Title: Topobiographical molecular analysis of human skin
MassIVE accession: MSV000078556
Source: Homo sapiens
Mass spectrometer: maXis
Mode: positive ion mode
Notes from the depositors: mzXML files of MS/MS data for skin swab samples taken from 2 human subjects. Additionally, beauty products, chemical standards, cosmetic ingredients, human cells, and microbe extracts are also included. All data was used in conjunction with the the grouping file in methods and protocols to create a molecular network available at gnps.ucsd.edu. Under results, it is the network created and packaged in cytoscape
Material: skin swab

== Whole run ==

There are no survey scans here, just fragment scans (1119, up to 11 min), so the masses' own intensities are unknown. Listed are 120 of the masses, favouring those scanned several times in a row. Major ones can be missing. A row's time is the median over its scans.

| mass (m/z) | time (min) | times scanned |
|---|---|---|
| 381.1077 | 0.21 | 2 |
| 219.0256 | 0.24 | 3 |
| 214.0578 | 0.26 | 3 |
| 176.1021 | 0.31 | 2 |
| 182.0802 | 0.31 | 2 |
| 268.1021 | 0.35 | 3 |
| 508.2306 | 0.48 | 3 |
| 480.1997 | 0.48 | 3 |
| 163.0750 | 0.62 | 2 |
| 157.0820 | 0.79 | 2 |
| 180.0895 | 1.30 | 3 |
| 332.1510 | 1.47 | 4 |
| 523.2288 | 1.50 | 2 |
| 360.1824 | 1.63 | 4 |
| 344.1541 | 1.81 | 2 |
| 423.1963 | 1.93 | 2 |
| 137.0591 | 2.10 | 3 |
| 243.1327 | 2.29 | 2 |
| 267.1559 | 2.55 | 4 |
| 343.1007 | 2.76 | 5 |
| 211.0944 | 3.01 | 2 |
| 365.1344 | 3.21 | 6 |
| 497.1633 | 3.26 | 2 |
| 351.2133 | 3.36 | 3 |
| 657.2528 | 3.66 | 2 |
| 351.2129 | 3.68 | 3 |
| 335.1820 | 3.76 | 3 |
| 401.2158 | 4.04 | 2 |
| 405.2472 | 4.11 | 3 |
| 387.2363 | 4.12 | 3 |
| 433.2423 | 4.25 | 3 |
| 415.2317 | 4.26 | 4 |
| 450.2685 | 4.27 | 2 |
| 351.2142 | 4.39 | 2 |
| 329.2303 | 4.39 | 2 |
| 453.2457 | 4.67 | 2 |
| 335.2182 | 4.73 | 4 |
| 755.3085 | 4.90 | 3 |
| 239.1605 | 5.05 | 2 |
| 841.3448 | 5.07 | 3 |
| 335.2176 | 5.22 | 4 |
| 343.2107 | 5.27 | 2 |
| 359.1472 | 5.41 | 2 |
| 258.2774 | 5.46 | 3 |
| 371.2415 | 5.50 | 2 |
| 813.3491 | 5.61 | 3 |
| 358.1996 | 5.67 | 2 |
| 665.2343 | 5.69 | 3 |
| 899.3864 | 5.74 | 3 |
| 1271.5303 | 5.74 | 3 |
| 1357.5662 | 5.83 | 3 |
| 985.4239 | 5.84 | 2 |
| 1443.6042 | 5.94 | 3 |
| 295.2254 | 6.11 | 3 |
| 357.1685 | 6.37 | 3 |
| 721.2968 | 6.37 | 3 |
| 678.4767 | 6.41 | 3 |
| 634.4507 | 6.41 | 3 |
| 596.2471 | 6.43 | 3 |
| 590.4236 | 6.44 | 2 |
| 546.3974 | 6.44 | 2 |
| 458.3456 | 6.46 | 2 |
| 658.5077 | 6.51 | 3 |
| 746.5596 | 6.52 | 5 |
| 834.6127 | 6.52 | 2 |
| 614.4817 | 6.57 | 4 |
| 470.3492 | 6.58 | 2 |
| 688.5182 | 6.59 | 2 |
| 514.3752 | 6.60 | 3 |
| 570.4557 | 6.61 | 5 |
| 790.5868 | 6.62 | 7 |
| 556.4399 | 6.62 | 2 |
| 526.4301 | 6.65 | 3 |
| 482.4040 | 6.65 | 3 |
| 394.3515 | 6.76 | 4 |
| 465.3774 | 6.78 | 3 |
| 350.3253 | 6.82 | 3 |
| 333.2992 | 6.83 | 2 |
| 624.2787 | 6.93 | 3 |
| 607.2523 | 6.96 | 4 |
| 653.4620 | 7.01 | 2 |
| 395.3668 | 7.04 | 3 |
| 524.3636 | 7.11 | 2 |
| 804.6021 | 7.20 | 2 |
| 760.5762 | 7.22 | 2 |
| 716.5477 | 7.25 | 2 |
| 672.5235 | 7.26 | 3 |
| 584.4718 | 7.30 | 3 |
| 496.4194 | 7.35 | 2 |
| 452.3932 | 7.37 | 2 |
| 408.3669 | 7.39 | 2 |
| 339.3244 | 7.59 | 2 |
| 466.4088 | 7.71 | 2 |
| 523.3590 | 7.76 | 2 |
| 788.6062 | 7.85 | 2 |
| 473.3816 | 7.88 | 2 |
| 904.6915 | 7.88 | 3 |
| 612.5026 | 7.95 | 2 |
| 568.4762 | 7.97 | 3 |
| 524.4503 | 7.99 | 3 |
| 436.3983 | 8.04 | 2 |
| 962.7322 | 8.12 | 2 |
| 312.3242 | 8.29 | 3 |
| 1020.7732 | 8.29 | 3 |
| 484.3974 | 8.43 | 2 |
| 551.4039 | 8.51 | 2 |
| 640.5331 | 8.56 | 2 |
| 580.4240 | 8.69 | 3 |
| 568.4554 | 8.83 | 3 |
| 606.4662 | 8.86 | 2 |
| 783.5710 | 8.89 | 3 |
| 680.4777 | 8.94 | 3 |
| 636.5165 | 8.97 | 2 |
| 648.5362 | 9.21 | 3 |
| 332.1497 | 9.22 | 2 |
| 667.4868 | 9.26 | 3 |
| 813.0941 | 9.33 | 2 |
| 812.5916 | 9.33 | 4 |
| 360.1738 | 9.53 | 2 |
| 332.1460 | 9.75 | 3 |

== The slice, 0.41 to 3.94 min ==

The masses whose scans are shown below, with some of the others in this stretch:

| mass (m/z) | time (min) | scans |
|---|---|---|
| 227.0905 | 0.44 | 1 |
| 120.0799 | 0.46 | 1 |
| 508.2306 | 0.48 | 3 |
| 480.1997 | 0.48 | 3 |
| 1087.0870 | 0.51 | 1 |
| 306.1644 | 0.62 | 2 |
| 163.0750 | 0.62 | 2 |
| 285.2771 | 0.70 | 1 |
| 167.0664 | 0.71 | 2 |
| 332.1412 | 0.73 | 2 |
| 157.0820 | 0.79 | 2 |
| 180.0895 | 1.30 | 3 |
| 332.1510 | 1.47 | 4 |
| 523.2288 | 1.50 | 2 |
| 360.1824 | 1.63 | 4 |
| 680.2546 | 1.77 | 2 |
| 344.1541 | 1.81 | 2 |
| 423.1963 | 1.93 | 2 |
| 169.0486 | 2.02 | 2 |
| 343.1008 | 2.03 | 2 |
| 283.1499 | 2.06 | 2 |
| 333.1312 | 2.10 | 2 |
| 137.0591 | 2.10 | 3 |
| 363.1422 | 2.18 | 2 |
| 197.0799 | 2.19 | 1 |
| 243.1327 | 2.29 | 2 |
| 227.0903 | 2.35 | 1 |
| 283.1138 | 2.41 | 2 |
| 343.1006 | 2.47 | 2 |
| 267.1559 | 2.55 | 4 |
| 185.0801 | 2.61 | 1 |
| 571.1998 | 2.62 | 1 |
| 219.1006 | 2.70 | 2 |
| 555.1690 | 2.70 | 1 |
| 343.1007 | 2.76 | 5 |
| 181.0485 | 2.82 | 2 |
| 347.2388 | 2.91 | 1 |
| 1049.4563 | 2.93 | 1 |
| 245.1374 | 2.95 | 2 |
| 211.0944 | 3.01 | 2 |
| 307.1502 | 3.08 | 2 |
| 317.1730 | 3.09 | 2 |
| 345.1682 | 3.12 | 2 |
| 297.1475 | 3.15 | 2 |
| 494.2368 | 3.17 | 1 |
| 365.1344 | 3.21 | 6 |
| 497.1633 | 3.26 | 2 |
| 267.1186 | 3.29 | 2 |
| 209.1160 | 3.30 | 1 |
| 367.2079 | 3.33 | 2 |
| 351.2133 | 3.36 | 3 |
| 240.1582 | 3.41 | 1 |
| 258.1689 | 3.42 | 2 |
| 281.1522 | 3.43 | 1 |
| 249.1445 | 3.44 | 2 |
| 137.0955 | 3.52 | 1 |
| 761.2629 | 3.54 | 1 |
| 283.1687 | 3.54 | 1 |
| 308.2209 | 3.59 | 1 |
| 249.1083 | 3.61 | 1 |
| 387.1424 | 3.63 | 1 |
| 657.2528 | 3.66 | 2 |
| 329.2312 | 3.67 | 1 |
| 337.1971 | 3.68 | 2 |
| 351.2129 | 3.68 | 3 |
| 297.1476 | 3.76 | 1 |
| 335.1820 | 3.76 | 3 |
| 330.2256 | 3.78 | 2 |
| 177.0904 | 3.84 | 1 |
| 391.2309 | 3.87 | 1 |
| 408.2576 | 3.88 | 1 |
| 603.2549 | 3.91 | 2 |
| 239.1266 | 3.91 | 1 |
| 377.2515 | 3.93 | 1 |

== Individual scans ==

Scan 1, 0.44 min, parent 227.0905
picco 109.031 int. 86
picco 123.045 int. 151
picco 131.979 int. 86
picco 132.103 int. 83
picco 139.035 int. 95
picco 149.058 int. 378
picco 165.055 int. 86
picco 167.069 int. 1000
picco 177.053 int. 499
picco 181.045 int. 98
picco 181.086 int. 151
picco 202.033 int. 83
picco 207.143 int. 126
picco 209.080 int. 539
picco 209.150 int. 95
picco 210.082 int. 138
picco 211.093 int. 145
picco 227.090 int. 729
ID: Best ion formula, uncertain: C11H15O5+. (p = 0.85).
Annotated peaks:
- 123.045: C7H7O2+
- 149.058: C9H9O2+ (loss of C2H6O3)
- 165.055: C9H9O3+ (loss of C2H6O2)
- 167.069: C9H11O3+ (loss of C2H4O2)
- 177.053: C10H9O3+
- 181.086: C10H13O3+ (loss of CH2O2)
- 209.080: C11H13O4+ (loss of H2O)
- 227.090: C11H15O5+ (precursor)

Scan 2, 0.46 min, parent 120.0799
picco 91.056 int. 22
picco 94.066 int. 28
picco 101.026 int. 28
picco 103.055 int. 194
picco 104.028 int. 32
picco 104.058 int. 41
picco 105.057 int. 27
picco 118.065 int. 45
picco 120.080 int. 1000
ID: Ion formula C8H10N+; adduct and structure open. (p = 1.00).
Annotated peaks:
- 94.066: C6H8N+ (loss of C2H2)
- 103.055: C8H7+ (loss of NH3)
- 120.080: C8H10N+ (precursor)

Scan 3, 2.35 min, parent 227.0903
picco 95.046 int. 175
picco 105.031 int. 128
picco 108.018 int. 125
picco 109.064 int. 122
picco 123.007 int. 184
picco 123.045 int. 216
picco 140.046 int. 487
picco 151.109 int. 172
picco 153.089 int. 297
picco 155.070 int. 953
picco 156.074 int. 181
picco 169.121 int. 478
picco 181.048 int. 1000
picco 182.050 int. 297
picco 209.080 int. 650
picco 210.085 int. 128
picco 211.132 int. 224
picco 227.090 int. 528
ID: Ion formula C11H15O5+; adduct and structure open. (p = 0.91).
Annotated peaks:
- 105.031: C7H5O+
- 109.064: C7H9O+
- 153.089: C9H13O2+ (loss of C2H2O3)
- 155.070: C8H11O3+ (loss of C3H4O2)
- 181.048: C9H9O4+ (loss of C2H6O)
- 209.080: C11H13O4+ (loss of H2O)
- 227.090: C11H15O5+ (precursor)
Ranked candidates for C11H14O5 [M+H]+:
- 0.38 COc1cc(C(=O)CCO)cc(OC)c1O
- 0.06 4-hydroxy-3-(2-hydroxypropyl)-5-methoxybenzoic acid, COc1cc(C(=O)O)cc(CC(C)O)c1O
- 0.04 3-ethoxy-4,5-dimethoxybenzoic acid, CCOc1cc(C(=O)O)cc(OC)c1OC
- 0.52 not listed

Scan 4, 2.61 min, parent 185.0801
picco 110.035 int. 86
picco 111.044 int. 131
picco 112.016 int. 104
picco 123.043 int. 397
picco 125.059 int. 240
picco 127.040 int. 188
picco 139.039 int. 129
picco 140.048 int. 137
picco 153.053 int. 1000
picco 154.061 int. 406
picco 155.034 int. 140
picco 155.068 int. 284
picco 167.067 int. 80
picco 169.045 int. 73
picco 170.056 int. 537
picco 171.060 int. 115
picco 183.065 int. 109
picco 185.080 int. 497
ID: C9H13O4+; most likely C9H12O4 as [M+H]+. No structure assigned. (p = 1.00).
Annotated peaks:
- 111.044: C6H7O2+ (loss of C3H6O2)
- 123.043: C7H7O2+ (loss of C2H6O2)
- 125.059: C7H9O2+ (loss of C2H4O2)
- 127.040: C6H7O3+ (loss of C3H6O)
- 139.039: C7H7O3+ (loss of C2H6O)
- 153.053: C8H9O3+ (loss of CH4O)
- 155.034: C7H7O4+ (loss of C2H6)
- 155.068: C8H11O3+ (loss of CH2O)
- 185.080: C9H13O4+ (precursor)
Ranked candidates for C9H12O4 [M+H]+:
- 0.44 3,4,5-Trimethoxyphenol, COc1cc(O)cc(OC)c1OC
- 0.07 2,4,5-trimethoxyphenol, COc1cc(OC)c(OC)cc1O
- 0.03 2,3,5-trimethoxyphenol, COc1cc(O)c(OC)c(OC)c1
- 0.46 not listed

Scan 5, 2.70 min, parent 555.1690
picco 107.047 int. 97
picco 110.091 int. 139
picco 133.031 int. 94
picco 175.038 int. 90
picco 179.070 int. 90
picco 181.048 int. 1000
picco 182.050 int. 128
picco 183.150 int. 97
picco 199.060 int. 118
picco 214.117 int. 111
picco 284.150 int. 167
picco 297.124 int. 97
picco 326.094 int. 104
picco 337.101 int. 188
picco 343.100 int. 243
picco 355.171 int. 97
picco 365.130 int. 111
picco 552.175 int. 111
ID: Ion formula C25H31O14+; adduct and structure open. (p = 0.93).
Annotated peaks:
- 107.047: C7H7O+
- 175.038: C10H7O3+
- 179.070: C10H11O3+
- 181.048: C9H9O4+
- 199.060: C9H11O5+
- 297.124: C22H17O+
- 343.100: C15H19O9+
- 355.171: C18H27O7+
Ranked candidates for C25H30O14 [M+H]+:
- 0.14 COc1cc(C(=O)OC2C(OC3OC=C(C(=O)O)C4CC=C(CO)C34)OC(CO)C(O)C2O)cc(OC)c1O
- 0.86 not listed

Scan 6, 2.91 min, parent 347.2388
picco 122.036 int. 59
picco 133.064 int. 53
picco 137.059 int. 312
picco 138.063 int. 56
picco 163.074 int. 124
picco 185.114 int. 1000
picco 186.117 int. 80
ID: Ion formula C16H36NaO6+; adduct and structure open. (p = 0.98)

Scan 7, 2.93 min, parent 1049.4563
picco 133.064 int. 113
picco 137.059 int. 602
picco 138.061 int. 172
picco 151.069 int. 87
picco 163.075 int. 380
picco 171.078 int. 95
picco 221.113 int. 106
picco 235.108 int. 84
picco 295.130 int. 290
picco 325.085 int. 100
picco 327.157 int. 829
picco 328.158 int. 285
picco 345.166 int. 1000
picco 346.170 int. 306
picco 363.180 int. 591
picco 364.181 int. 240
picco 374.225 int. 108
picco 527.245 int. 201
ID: Ion formula C52H73O22+; adduct and structure open. (p = 0.97). Class: Lignan glycosides.
Annotated peaks:
- 133.064: C9H9O+
- 137.059: C8H9O2+
- 163.075: C10H11O2+
- 171.078: C12H11O+
- 235.108: C17H15O+
- 295.130: C19H19O3+
- 325.085: C22H13O3+
- 327.157: C20H23O4+
- 345.166: C20H25O5+
- 363.180: C20H27O6+

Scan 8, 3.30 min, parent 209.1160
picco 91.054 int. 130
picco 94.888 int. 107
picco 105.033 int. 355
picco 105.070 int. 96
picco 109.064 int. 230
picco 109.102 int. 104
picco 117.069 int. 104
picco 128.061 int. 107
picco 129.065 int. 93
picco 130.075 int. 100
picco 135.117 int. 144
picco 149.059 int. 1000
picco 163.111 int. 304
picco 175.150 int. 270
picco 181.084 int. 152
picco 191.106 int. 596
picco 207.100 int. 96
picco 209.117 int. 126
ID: Ion formula C12H17O3+; adduct and structure open. (p = 0.98).
Annotated peaks:
- 91.054: C7H7+
- 105.033: C7H5O+
- 105.070: C8H9+
- 109.064: C7H9O+
- 109.102: C8H13+
- 117.069: C9H9+ (loss of C3H8O3)
- 135.117: C10H15+ (loss of C2H2O3)
- 149.059: C9H9O2+ (loss of C3H8O)
- 163.111: C11H15O+ (loss of CH2O2)
- 181.084: C10H13O3+ (loss of C2H4)
- 191.106: C12H15O2+ (loss of H2O)
- 209.117: C12H17O3+ (precursor)

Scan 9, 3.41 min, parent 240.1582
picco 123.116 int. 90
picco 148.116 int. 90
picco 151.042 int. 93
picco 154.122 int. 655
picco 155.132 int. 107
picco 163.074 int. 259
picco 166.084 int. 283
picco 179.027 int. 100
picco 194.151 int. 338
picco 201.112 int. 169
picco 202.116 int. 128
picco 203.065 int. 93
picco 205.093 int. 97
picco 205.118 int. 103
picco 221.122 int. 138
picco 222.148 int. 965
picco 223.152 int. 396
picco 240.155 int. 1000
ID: Best ion formula, uncertain: C13H22NO3+. (p = 0.69).
Annotated peaks:
- 123.116: C9H15+
- 154.122: C9H16NO+ (loss of C4H6O2)
- 163.074: C10H11O2+
- 166.084: C9H12NO2+ (loss of C4H10O)
- 194.151: C12H20NO+ (loss of CH2O2)
- 222.148: C13H20NO2+ (loss of H2O)

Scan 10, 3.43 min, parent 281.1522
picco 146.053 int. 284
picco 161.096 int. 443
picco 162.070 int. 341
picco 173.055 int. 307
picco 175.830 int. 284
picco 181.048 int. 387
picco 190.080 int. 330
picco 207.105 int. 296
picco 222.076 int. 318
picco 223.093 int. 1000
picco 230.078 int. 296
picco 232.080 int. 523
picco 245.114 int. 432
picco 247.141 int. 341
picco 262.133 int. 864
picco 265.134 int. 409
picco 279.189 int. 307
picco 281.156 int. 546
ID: Best ion formula, uncertain: C19H21O2+. A better scan would help confirm this.

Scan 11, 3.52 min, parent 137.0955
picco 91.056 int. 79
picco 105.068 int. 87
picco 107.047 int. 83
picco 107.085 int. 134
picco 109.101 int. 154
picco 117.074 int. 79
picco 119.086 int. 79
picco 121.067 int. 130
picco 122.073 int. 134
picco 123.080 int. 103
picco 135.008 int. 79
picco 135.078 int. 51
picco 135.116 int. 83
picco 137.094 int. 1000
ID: Ion formula C9H13O+; adduct and structure open. (p = 0.95).
Annotated peaks:
- 105.068: C8H9+ (loss of CH4O)
- 107.047: C7H7O+ (loss of C2H6)
- 107.085: C8H11+ (loss of CH2O)
- 109.101: C8H13+ (loss of CO)
- 119.086: C9H11+ (loss of H2O)
- 123.080: C8H11O+ (loss of CH2)
- 137.094: C9H13O+ (precursor)

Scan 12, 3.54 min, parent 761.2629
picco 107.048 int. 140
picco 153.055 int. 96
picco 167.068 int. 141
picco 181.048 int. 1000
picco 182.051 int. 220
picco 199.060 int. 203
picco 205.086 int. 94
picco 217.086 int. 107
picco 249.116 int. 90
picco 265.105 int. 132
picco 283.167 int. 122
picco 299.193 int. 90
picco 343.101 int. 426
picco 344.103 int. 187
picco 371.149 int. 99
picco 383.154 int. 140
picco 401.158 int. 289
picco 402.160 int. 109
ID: Best ion formula, uncertain: C37H45O17+. This ion alone may not settle the call. (p = 0.66).
Annotated peaks:
- 107.048: C7H7O+
- 153.055: C8H9O3+
- 167.068: C9H11O3+
- 181.048: C9H9O4+
- 199.060: C9H11O5+
- 205.086: C12H13O3+
- 217.086: C13H13O3+
- 265.105: C14H17O5+
- 283.167: C19H23O2+
- 343.101: C15H19O9+
- 383.154: C15H27O11+
- 401.158: C22H25O7+

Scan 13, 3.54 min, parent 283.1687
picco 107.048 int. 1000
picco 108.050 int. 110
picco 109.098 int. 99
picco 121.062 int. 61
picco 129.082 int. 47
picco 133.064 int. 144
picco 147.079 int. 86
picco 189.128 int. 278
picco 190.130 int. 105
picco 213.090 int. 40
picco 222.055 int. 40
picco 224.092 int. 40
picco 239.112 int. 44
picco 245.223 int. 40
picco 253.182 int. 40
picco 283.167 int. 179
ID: Best ion formula, uncertain: C19H23O2+. A better scan would help confirm this. (p = 0.90).
Annotated peaks:
- 107.048: C7H7O+
- 121.062: C8H9O+
- 133.064: C9H9O+
- 147.079: C10H11O+
- 189.128: C13H17O+ (loss of C6H6O)
- 213.090: C14H13O2+ (loss of C5H10)

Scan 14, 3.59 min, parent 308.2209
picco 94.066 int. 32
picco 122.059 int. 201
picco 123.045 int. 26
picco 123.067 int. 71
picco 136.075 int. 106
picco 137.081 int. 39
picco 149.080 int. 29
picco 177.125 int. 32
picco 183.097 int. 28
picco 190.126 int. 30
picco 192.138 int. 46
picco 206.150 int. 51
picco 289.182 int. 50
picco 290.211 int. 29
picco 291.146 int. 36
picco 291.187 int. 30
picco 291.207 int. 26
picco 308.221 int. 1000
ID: Best ion formula, uncertain: C18H30NO3+. (p = 0.78).
Annotated peaks:
- 94.066: C6H8N+
- 122.059: C7H8NO+
- 123.045: C7H7O2+
- 136.075: C8H10NO+
- 177.125: C12H17O+
- 192.138: C12H18NO+
- 290.211: C18H28NO2+ (loss of H2O)
- 308.221: C18H30NO3+ (precursor)
Ranked candidates for C18H29NO3 [M+H]+:
- 0.15 1-hydroxy-12-(5-hydroxy-6-methylpyridin-2-yl)dodecan-6-one, Cc1nc(CCCCCCC(=O)CCCCCO)ccc1O
- 0.03 CCCCN(CC(C)C(=O)O)c1ccc(OCC(C)C)cc1
- 0.03 Cc1nc(CCCCCCCC(=O)CCCCO)ccc1O (in silico)
- 0.79 not listed

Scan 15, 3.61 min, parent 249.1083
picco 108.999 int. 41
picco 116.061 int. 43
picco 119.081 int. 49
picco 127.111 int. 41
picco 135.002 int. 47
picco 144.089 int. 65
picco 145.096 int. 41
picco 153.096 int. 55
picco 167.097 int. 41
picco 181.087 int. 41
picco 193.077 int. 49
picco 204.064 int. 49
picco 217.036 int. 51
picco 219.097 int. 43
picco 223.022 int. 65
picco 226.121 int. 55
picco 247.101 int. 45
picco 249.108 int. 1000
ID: Ion formula C12H18NaO4+; adduct and structure open. This ion alone may not settle the call.

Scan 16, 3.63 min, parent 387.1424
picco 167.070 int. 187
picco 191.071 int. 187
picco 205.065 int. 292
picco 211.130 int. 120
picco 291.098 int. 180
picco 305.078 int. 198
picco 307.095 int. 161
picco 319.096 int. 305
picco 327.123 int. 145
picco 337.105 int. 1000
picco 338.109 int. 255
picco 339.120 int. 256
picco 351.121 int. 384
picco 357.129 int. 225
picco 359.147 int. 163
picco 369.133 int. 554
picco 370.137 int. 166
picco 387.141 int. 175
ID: Best ion formula, uncertain: C21H23O7+. (p = 0.56).
Annotated peaks:
- 167.070: C9H11O3+
- 191.071: C11H11O3+
- 205.065: C15H9O+
- 291.098: C19H15O3+
- 305.078: C19H13O4+
- 307.095: C19H15O4+
- 319.096: C20H15O4+
- 327.123: C19H19O5+ (loss of C2H4O2)
- 337.105: C20H17O5+
- 339.120: C20H19O5+ (loss of CH4O2)
- 351.121: C21H19O5+ (loss of 2 H2O)
- 357.129: C20H21O6+ (loss of CH2O)
- 359.147: C20H23O6+ (loss of CO)
- 369.133: C21H21O6+ (loss of H2O)
- 387.141: C21H23O7+ (precursor)
Ranked candidates for C21H22O7 [M+H]+:
- 0.28 COc1cc(C2Oc3c(OC)cc(C=CC=O)cc3C2CO)cc(OC)c1O
- 0.72 not listed

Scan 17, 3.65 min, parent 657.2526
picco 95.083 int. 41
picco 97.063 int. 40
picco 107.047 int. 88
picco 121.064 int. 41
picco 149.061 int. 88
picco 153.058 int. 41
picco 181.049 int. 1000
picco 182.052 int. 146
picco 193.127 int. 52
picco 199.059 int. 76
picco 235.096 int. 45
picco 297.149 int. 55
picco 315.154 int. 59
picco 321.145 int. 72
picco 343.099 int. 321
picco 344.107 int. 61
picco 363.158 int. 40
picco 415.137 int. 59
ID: Best ion formula, uncertain: C34H41O13+. (p = 0.60).
Annotated peaks:
- 95.083: C7H11+
- 97.063: C6H9O+
- 107.047: C7H7O+
- 121.064: C8H9O+
- 149.061: C9H9O2+
- 181.049: C9H9O4+
- 199.059: C9H11O5+
- 235.096: C13H15O4+
- 297.149: C19H21O3+
- 315.154: C19H23O4+
- 321.145: C21H21O3+
- 343.099: C15H19O9+
- 363.158: C23H23O4+
- 415.137: C22H23O8+

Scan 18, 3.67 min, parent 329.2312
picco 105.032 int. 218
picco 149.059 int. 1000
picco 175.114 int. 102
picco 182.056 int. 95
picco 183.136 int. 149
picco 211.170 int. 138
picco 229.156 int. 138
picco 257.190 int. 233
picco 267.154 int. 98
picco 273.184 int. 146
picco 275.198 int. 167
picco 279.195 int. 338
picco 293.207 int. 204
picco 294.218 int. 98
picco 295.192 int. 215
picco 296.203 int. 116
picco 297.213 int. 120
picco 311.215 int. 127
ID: Best ion formula, uncertain: C18H33O5+. A better scan would help confirm this. (p = 0.76).
Annotated peaks:
- 105.032: C7H5O+
- 149.059: C9H9O2+
- 183.136: C11H19O2+
- 211.170: C13H23O2+
- 229.156: C16H21O+
- 257.190: C18H25O+
- 267.154: C15H23O4+
- 275.198: C18H27O2+ (loss of 3 H2O)
- 279.195: C17H27O3+
- 293.207: C18H29O3+ (loss of 2 H2O)
- 295.192: C17H27O4+

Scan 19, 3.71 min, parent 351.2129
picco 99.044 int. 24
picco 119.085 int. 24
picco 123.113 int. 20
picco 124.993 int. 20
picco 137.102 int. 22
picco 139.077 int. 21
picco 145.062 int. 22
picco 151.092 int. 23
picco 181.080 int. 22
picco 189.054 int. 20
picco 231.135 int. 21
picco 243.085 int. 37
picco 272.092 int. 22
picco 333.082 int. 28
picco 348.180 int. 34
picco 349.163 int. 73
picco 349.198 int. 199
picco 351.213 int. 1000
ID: Ion formula C18H32NaO5+; adduct and structure open. This ion alone may not settle the call.

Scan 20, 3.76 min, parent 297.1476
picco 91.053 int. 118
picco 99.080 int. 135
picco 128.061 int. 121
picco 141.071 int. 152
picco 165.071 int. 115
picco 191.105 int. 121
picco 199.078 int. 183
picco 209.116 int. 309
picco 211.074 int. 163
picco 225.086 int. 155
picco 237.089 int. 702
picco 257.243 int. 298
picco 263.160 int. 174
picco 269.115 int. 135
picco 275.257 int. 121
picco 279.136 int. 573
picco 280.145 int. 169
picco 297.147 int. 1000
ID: Best ion formula, uncertain: C19H21O3+. (p = 0.60).
Annotated peaks:
- 91.053: C7H7+
- 99.080: C6H11O+
- 141.071: C11H9+
- 165.071: C13H9+
- 191.105: C12H15O2+
- 209.116: C12H17O3+ (loss of C7H4)
- 211.074: C14H11O2+ (loss of C5H10O)
- 237.089: C16H13O2+ (loss of C3H8O)
- 269.115: C17H17O3+ (loss of C2H4)
- 279.136: C19H19O2+ (loss of H2O)
- 297.147: C19H21O3+ (precursor)

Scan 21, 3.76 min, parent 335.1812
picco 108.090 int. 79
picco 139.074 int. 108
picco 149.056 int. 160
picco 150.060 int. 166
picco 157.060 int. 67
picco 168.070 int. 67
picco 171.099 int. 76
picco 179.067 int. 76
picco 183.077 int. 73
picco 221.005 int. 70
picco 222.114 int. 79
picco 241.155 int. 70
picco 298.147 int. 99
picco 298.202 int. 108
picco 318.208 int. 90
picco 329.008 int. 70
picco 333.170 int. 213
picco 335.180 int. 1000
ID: Best ion formula, uncertain: C17H28NaO5+. This ion alone may not settle the call.

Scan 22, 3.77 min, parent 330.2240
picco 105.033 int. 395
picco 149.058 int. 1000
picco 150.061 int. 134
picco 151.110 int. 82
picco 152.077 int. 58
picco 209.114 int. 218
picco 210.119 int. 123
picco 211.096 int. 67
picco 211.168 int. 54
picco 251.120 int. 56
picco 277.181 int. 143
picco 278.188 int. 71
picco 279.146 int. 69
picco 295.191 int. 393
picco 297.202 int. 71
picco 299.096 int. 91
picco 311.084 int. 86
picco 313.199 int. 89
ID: Best ion formula, uncertain: C17H32NO5+. A better scan would help confirm this. (p = 0.73).
Annotated peaks:
- 105.033: C7H5O+
- 149.058: C9H9O2+
- 151.110: C10H15O+
- 211.168: C13H23O2+
- 277.181: C17H25O3+ (loss of 2 H2O + NH3)
- 295.191: C17H27O4+ (loss of H2O + NH3)
- 313.199: C17H29O5+ (loss of NH3)

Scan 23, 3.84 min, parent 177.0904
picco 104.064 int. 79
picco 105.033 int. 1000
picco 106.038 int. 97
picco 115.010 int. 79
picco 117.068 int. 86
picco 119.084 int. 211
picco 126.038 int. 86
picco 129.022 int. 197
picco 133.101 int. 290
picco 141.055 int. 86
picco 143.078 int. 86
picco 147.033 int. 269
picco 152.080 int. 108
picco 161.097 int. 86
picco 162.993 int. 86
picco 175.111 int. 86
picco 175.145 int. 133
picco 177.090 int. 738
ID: Best ion formula, uncertain: C11H13O2+. (p = 0.58).
Annotated peaks:
- 105.033: C7H5O+ (loss of C4H8O)
- 117.068: C9H9+ (loss of C2H4O2)
- 119.084: C9H11+ (loss of C2H2O2)
- 133.101: C10H13+ (loss of CO2)
- 177.090: C11H13O2+ (precursor)

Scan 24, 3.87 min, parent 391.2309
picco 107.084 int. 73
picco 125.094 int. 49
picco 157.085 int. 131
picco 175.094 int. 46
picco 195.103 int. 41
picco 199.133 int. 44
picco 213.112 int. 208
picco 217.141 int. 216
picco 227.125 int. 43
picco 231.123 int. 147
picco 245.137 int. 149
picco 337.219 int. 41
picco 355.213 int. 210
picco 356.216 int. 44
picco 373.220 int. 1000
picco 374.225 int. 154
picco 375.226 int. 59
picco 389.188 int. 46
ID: Best ion formula, uncertain: C19H35O8+.
Annotated peaks:
- 107.084: C8H11+
- 125.094: C8H13O+
- 157.085: C8H13O3+
- 175.094: C8H15O4+
- 199.133: C11H19O3+
- 213.112: C11H17O4+
- 217.141: C11H21O4+
- 227.125: C12H19O4+
- 231.123: C11H19O5+
- 245.137: C12H21O5+
- 337.219: C16H33O7+ (loss of C3H2O)
- 355.213: C19H31O6+ (loss of 2 H2O)
- 373.220: C19H33O7+ (loss of H2O)

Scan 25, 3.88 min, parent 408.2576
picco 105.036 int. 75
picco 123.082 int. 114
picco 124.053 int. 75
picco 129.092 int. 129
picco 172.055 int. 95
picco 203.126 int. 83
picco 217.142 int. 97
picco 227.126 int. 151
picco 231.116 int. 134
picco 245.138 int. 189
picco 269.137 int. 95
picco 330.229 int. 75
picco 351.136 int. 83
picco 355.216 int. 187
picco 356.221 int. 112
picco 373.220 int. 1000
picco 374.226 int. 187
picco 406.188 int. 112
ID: Ion formula C19H38NO8+; adduct and structure open. This ion alone may not settle the call. (p = 0.94).
Annotated peaks:
- 129.092: C7H13O2+
- 203.126: C10H19O4+
- 217.142: C11H21O4+
- 245.138: C12H21O5+
- 330.229: C17H32NO5+ (loss of C2H6O3)
- 373.220: C19H33O7+ (loss of H2O + NH3)

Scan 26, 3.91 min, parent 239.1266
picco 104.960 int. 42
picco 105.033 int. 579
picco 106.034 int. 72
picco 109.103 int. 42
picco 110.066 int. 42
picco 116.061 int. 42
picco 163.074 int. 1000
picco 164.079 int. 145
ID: C13H19O4+; most likely C13H18O4 as [M+H]+. No structure assigned. (p = 0.82). Class: Benzene and substituted derivatives. A better scan would help confirm this.
Annotated peaks:
- 105.033: C7H5O+
- 163.074: C10H11O2+ (loss of C3H8O2)
Ranked candidates for C13H18O4 [M+H]+:
- 0.29 1-(2-hydroxypropoxy)propan-2-yl benzoate, CC(O)COCC(C)OC(=O)c1ccccc1
- 0.10 3-(3-hydroxypropoxy)propyl benzoate, O=C(OCCCOCCCO)c1ccccc1
- 0.05 2-(2-hydroxypropoxy)propyl benzoate, CC(O)COC(C)COC(=O)c1ccccc1
- 0.05 1-(1-hydroxypropan-2-yloxy)propan-2-yl benzoate, CC(CO)OCC(C)OC(=O)c1ccccc1
- 0.03 2-(1-hydroxypropan-2-yloxy)propyl benzoate, CC(CO)OC(C)COC(=O)c1ccccc1
- 0.48 not listed

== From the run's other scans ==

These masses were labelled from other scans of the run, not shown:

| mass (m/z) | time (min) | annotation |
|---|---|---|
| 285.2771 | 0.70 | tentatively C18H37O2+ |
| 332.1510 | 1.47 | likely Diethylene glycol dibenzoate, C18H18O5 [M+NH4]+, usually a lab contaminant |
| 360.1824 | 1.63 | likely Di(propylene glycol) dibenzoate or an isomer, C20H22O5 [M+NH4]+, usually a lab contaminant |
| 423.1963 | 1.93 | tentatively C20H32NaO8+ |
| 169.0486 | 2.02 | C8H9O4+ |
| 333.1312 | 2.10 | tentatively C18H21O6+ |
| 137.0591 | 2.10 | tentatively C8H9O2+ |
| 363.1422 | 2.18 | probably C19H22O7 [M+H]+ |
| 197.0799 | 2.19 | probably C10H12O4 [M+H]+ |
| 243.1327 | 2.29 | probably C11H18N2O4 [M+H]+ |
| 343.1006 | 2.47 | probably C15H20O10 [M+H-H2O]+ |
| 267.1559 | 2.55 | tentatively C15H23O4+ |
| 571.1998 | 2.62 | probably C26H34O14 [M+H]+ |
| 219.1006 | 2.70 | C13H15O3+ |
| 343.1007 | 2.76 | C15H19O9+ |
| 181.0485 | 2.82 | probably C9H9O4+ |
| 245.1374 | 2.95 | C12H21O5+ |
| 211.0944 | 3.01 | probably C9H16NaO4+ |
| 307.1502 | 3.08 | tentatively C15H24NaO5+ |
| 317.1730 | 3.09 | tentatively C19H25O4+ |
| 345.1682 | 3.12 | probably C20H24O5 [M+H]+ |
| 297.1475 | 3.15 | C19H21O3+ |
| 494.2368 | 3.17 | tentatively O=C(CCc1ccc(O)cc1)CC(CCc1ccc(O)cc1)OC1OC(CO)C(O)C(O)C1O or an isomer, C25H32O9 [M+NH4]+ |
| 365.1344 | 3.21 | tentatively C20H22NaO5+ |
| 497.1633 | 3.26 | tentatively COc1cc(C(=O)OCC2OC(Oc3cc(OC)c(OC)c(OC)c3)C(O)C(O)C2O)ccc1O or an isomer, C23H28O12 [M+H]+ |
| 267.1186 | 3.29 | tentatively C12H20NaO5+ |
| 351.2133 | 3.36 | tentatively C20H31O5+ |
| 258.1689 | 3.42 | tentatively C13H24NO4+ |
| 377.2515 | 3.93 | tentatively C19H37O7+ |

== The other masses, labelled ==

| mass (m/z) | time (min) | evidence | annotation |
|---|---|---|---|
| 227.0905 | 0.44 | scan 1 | tentatively C11H15O5+ |
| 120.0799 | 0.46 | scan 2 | C8H10N+ |
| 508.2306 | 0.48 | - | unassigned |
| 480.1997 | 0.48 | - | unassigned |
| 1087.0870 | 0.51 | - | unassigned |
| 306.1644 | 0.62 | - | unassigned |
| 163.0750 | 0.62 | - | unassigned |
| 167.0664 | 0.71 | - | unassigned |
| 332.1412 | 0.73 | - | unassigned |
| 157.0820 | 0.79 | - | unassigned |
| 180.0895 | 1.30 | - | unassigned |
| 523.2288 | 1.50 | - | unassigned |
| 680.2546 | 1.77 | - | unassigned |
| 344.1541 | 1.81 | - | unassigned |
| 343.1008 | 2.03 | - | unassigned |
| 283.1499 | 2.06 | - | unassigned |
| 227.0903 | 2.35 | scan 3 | C11H15O5+ |
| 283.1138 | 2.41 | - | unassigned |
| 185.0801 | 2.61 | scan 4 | probably C9H12O4 [M+H]+ |
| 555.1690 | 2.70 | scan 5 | C25H31O14+ |
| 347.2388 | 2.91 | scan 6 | C16H36NaO6+ |
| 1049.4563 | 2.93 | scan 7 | C52H73O22+ |
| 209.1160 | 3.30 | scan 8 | C12H17O3+ |
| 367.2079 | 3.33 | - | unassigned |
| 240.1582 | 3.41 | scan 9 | tentatively C13H22NO3+ |
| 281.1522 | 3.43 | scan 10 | tentatively C19H21O2+ |
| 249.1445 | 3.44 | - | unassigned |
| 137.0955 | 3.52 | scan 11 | C9H13O+ |
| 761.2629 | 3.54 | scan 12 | tentatively C37H45O17+ |
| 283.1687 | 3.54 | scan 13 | tentatively C19H23O2+ |
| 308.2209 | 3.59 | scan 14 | tentatively C18H30NO3+ |
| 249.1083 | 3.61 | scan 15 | probably C12H18NaO4+ |
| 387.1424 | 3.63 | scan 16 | tentatively C21H23O7+ |
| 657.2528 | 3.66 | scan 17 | tentatively C34H41O13+ |
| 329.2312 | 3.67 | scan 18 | tentatively C18H33O5+ |
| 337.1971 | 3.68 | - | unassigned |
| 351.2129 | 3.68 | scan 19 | probably C18H32NaO5+ |
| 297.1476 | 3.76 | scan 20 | tentatively C19H21O3+ |
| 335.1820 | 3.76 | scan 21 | tentatively C17H28NaO5+ |
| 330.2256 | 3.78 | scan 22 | tentatively C17H32NO5+ |
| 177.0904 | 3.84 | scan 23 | tentatively C11H13O2+ |
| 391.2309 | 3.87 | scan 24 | tentatively C19H35O8+ |
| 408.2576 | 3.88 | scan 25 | probably C19H38NO8+ |
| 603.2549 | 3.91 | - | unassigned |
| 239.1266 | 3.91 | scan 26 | probably C13H18O4 [M+H]+ |